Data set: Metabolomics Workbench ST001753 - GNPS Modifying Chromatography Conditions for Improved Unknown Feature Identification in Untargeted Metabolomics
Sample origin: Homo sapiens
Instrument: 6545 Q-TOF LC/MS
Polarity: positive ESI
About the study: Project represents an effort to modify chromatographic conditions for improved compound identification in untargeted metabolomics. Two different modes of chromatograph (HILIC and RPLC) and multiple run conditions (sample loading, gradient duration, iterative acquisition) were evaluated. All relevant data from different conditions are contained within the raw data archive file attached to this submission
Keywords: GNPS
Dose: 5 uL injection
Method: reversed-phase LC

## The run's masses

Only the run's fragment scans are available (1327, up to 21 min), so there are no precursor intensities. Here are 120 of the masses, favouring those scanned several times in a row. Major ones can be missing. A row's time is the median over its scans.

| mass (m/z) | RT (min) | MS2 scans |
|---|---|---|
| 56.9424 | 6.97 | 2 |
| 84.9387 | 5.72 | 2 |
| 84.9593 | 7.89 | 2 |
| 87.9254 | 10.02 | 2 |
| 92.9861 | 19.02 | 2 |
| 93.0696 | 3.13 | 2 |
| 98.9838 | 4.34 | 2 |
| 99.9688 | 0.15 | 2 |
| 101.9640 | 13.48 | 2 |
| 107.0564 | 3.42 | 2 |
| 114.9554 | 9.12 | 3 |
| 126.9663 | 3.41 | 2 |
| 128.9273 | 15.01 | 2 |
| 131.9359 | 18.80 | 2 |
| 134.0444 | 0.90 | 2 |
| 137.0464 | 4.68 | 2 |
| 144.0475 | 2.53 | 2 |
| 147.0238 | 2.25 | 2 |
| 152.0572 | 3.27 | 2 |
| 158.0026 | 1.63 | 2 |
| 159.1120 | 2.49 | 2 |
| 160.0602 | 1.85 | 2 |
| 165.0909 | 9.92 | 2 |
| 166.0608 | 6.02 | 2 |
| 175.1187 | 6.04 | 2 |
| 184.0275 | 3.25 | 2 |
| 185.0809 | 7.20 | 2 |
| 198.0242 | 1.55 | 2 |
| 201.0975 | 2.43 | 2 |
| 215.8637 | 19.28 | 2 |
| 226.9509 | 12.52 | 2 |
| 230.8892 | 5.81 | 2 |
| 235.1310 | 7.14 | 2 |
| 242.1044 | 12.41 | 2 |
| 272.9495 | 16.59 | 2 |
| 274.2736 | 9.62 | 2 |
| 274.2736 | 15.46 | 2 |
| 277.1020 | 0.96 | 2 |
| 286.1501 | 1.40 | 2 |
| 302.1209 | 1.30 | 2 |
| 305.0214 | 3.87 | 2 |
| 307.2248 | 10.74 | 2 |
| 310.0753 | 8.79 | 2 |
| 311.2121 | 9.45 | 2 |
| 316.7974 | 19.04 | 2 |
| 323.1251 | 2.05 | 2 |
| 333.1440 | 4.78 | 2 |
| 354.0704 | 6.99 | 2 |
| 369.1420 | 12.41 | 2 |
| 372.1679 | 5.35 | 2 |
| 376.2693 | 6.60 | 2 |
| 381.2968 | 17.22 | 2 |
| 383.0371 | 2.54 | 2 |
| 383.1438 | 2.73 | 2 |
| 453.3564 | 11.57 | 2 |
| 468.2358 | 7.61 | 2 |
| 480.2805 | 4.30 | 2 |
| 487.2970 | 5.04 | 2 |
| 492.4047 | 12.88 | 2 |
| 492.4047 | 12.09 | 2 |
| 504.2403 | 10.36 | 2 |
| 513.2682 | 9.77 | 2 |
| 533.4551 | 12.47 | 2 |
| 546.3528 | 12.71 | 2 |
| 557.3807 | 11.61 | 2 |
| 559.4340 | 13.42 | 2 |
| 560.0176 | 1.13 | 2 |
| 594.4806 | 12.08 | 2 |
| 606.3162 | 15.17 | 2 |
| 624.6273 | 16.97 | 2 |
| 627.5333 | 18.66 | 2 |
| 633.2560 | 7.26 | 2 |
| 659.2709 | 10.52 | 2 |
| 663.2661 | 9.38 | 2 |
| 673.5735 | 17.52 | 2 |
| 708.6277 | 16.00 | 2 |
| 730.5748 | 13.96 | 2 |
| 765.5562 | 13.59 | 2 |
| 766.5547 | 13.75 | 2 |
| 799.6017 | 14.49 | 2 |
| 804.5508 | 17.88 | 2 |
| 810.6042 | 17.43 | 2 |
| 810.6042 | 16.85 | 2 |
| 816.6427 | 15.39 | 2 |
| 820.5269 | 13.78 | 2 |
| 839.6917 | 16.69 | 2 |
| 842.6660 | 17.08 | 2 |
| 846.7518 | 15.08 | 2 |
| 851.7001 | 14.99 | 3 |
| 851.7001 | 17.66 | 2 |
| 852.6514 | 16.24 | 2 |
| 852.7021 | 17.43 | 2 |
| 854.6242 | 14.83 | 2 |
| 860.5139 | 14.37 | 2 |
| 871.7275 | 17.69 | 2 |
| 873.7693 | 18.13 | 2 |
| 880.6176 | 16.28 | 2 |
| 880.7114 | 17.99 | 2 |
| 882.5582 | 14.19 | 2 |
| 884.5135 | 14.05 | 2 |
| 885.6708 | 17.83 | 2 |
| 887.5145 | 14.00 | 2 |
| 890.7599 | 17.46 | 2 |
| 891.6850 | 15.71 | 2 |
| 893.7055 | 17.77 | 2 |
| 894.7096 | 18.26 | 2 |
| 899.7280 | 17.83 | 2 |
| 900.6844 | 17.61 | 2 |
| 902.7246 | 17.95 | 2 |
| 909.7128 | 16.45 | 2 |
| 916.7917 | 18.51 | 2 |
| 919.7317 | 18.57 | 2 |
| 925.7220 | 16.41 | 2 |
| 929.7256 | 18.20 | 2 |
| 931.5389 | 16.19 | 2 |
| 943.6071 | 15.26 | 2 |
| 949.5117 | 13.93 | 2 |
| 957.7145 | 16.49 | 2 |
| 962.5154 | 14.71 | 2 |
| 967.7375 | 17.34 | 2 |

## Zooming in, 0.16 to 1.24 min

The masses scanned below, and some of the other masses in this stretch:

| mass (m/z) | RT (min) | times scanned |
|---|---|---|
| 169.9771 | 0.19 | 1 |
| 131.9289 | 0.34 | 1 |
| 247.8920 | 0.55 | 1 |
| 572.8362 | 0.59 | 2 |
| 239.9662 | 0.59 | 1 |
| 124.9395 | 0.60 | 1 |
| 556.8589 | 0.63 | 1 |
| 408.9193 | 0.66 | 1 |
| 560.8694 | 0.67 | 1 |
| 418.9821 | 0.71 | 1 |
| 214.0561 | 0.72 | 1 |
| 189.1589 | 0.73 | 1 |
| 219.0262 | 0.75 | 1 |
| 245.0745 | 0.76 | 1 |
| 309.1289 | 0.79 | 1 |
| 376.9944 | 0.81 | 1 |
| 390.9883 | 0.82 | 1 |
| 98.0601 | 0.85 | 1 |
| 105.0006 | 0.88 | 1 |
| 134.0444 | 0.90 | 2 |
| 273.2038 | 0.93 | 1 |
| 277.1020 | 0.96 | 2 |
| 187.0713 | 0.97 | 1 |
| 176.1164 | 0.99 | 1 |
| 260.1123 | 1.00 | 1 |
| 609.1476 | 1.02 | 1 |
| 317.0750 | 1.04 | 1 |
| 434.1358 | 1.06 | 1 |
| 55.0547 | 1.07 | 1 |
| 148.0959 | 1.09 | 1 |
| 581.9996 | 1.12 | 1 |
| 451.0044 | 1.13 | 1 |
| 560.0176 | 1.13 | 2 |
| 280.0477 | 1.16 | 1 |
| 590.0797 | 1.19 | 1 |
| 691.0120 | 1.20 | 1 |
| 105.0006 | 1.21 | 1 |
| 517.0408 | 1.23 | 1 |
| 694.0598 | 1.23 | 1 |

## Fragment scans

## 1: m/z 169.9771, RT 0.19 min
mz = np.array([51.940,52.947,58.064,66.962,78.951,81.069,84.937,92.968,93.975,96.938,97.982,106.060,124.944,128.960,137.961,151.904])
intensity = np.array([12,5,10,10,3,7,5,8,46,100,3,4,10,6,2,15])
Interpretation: Likely inorganic or metal-containing ion.

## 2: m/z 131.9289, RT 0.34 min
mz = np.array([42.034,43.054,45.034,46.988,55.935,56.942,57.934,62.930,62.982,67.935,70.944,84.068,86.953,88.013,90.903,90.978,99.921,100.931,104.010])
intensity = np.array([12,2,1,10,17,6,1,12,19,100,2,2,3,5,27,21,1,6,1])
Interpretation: Likely inorganic or metal-containing ion.

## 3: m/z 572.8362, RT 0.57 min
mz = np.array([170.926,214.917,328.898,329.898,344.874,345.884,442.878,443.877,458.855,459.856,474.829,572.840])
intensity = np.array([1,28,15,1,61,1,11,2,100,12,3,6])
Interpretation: Likely inorganic or metal-containing ion.

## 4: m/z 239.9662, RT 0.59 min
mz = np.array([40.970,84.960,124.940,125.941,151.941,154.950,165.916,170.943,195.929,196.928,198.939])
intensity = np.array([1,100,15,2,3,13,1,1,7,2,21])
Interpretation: Likely inorganic or metal-containing ion.

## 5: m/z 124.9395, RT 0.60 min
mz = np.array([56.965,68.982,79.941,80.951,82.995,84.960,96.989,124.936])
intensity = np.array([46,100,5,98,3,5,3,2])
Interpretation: Likely inorganic or metal-containing ion.

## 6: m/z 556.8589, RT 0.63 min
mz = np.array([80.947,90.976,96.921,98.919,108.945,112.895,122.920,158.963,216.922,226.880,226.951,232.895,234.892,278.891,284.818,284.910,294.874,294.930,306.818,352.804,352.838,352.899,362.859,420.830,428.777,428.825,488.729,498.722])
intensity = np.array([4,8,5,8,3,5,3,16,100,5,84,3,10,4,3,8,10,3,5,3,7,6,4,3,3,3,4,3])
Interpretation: Candidate ion formulas, none certain: C10H13BrCl2KN2O13+, score 0.60. Top candidate: [M+K]+ of C10H13BrCl2N2O13. If C10H13BrCl2KN2O13+: assigned product ions: 306.818 C3H3BrCl2KO5+, 216.922 C6H4Cl2KO2+.

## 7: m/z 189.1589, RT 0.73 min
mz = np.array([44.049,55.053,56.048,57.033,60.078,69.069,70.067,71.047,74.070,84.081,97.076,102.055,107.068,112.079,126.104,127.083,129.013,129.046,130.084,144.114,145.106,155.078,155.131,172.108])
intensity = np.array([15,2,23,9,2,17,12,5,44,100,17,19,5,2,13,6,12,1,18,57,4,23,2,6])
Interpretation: Neutral losses: C3H9N to 130.084. Tentative composition C9H21N2O2+. The call may need more than this one scan.

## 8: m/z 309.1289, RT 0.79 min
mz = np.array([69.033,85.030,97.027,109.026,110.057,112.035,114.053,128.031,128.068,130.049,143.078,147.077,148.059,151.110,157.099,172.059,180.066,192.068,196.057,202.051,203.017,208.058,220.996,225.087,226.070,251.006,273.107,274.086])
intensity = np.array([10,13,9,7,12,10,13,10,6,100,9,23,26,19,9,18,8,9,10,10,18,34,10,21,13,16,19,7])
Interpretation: Neutral losses: 2 H2O to 273.107, C6H10O5 to 147.077. Fragment formulas: 148.059 C5H10NO4+, 147.077 C5H11N2O3+, 130.049 C5H8NO3+. Tentative composition C11H21N2O8+.
Candidates for C11H17NO8 [M+NH4]+, with the chance of each: Sarmentosin epoxide, N#CC1(CO)OC1COC1OC(CO)C(O)C(O)C1O, p=0.29; something else, p=0.71

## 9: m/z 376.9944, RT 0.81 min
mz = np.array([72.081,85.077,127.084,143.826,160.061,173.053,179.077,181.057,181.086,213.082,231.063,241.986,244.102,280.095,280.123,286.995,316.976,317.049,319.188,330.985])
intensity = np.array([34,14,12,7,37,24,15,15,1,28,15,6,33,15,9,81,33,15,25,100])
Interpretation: Fragments with one fitting formula: 85.077 C4H9N2+, 72.081 C4H10N+.

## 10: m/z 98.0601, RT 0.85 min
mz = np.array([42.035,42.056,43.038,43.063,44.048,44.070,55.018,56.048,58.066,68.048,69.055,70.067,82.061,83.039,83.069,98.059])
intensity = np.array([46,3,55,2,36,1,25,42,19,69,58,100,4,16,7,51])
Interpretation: Neutral losses: CH2O to 68.048, C2H2O to 56.048. Assigned product ions: 68.048 C4H6N+, 42.035 C2H4N+. Ion C5H8NO+, likely [M+H]+ of C5H7NO; structure open.
Candidates for C5H7NO [M+H]+, with the chance of each: 3,5-dimethyl-1,2-oxazole, Cc1cc(C)on1, p=0.14; something else, p=0.86

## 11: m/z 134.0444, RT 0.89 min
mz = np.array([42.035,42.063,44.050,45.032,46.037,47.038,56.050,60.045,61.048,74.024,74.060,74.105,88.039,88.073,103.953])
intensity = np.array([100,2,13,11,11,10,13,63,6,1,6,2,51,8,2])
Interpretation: Neutral losses: CH2O2 to 88.039, C2H2O3 to 60.045. Fragment formulas: 88.039 C3H6NO2+, 60.045 C2H6NO+, 42.035 C2H4N+. Likely Iminodiacetic acid, O=C(O)CNCC(=O)O (C4H7NO4, [M+H]+). Class: Carboxylic acids and derivatives.
Candidates for C4H7NO4 [M+H]+, with the chance of each: Iminodiacetic acid, O=C(O)CNCC(=O)O, p=0.73; something else, p=0.27

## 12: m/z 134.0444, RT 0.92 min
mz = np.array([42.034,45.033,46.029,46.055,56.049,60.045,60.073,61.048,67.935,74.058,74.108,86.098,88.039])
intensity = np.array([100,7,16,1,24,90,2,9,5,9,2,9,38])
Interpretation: Neutral losses: CH2O2 to 88.039, C2H2O3 to 60.045. Likely Iminodiacetic acid, O=C(O)CNCC(=O)O (C4H7NO4, [M+H]+). Class: Carboxylic acids and derivatives.
Candidates for C4H7NO4 [M+H]+, with the chance of each: Iminodiacetic acid, O=C(O)CNCC(=O)O, p=0.74; something else, p=0.26

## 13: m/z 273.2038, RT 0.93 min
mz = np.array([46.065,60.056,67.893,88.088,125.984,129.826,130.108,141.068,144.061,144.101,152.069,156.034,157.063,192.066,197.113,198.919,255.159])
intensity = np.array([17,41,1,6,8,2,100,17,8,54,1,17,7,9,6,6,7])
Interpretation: Fragments with one fitting formula: 88.088 C3H10N3+, 46.065 C2H8N+.

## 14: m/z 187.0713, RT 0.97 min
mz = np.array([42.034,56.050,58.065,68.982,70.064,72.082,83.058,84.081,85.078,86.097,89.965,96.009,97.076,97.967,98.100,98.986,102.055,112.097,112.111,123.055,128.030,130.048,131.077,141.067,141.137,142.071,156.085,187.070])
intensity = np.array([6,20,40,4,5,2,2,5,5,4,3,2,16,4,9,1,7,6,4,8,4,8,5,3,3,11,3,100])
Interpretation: Fragments: 97.076 C5H9N2+, 58.065 C3H8N+, 56.050 C3H6N+. Ion formula C7H11N2O4+; adduct and structure open.

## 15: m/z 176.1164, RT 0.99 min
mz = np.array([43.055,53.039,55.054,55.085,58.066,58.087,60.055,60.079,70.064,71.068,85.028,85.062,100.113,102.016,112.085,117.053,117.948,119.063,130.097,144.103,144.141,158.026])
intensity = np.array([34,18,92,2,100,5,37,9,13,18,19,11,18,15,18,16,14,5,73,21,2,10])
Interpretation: Fragments with one fitting formula: 144.103 C7H14NO2+, 58.066 C3H8N+, 55.054 C4H7+, 53.039 C4H5+, 43.055 C3H7+.

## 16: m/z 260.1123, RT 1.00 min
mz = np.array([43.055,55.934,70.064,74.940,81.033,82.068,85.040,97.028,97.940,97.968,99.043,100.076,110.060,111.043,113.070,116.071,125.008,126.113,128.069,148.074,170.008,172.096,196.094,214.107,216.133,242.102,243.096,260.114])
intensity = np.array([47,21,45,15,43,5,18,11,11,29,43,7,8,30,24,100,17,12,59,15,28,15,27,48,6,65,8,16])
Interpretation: Peaks explained: 242.102 C11H16NO5+, 214.107 C10H16NO4+, 116.071 C5H10NO2+, 99.043 C5H7O2+, 81.033 C5H5O+, 43.055 C3H7+. Ion formula C11H18NO6+; adduct and structure open. Class: Carboxylic acids and derivatives.

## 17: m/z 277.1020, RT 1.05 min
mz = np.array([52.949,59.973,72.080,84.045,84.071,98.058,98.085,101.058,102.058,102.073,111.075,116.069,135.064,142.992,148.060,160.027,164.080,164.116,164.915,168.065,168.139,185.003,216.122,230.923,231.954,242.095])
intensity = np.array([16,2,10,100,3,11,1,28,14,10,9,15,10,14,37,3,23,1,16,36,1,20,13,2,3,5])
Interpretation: Neutral losses: C5H7NO3 to 148.060. Assigned ions: 168.065 C8H10NO3+, 148.060 C5H10NO4+, 84.045 C4H6NO+. [M+H]+ of C10H16N2O7; best candidate, uncertain: .gamma.-Glutamyl-L-glutamic Acid, NC(CCC(=O)NC(CCC(=O)O)C(=O)O)C(=O)O. Class: Carboxylic acids and derivatives.
Candidates for C10H16N2O7 [M+H]+, with the chance of each: .gamma.-Glutamyl-L-glutamic Acid, NC(CCC(=O)NC(CCC(=O)O)C(=O)O)C(=O)O, p=0.56; Glu-glu, NC(CCC(=O)O)C(=O)NC(CCC(=O)O)C(=O)O, p=0.21; something else, p=0.23

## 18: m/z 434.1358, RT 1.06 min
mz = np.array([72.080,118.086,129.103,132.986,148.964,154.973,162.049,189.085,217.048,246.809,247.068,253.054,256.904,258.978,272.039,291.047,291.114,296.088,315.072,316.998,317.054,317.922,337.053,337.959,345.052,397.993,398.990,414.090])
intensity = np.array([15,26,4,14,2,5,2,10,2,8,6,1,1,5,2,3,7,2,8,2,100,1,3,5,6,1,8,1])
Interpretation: Fragments with one fitting formula: 118.086 C5H12NO2+, 72.080 C4H10N+.

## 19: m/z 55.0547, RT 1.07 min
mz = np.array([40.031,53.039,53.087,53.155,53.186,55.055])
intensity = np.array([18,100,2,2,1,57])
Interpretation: Ion formula C4H7+; adduct and structure open. Another ion of the same compound would help confirm this.

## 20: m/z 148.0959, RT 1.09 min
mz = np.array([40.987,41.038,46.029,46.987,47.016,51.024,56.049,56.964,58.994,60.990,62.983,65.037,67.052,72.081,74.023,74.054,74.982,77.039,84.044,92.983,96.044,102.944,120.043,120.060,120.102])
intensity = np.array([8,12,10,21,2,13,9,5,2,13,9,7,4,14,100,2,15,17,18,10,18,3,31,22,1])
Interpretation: Fragments: 84.044 C4H6NO+, 74.023 C2H4NO2+. Tentative composition C6H14NO3+.

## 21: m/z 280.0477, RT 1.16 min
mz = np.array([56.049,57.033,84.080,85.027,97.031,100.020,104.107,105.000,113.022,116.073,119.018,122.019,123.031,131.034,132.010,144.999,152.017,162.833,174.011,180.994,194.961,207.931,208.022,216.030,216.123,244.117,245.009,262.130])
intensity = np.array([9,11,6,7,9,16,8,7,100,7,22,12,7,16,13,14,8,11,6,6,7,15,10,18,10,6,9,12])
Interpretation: Neutral losses: CH2O2 + H2O to 216.030. Fragments with one fitting formula: 84.080 C5H10N+, 57.033 C3H5O+, 56.049 C3H6N+.

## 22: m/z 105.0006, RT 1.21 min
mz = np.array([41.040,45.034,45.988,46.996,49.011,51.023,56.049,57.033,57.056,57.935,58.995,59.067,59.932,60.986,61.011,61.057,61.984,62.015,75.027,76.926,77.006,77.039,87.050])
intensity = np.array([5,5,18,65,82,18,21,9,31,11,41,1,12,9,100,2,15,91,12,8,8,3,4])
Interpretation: Neutral losses: CO2 to 61.011, CH2O2 to 58.995. Ion C3H5O2S+, likely [M+H]+ of C3H4O2S; structure open.

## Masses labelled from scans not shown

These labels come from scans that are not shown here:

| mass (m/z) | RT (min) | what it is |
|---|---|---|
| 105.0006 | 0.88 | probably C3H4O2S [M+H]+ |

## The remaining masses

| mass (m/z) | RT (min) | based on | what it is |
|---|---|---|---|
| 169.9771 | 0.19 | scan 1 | probably an inorganic or metal-containing ion |
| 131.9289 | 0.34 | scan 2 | probably an inorganic or metal-containing ion |
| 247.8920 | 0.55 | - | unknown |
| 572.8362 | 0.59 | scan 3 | probably an inorganic or metal-containing ion |
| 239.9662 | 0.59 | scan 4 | probably an inorganic or metal-containing ion |
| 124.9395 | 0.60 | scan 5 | probably an inorganic or metal-containing ion |
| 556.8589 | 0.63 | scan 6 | unknown |
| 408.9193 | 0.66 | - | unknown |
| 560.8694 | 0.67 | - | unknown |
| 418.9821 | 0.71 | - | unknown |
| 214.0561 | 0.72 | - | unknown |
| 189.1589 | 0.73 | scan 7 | tentatively C9H21N2O2+ |
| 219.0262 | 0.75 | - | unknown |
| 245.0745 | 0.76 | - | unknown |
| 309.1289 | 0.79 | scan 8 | tentatively C11H21N2O8+ |
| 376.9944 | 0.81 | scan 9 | unknown |
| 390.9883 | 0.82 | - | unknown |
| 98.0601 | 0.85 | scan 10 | probably C5H7NO [M+H]+ |
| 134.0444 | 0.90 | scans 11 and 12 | likely Iminodiacetic acid, C4H7NO4 [M+H]+ |
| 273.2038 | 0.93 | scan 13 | unknown |
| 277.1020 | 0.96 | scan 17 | tentatively .gamma.-Glutamyl-L-glutamic Acid, C10H16N2O7 [M+H]+ |
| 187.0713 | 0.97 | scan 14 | C7H11N2O4+ |
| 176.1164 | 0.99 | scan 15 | unknown |
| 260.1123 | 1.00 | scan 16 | C11H18NO6+ |
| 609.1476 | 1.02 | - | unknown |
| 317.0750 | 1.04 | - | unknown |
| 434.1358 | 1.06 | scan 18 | unknown |
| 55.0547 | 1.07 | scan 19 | probably C4H7+ |
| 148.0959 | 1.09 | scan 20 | tentatively C6H14NO3+ |
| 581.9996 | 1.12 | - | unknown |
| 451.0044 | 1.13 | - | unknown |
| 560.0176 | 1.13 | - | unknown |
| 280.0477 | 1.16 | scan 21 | unknown |
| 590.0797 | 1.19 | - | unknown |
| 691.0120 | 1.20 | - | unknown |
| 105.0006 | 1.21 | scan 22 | probably C3H4O2S [M+H]+ |
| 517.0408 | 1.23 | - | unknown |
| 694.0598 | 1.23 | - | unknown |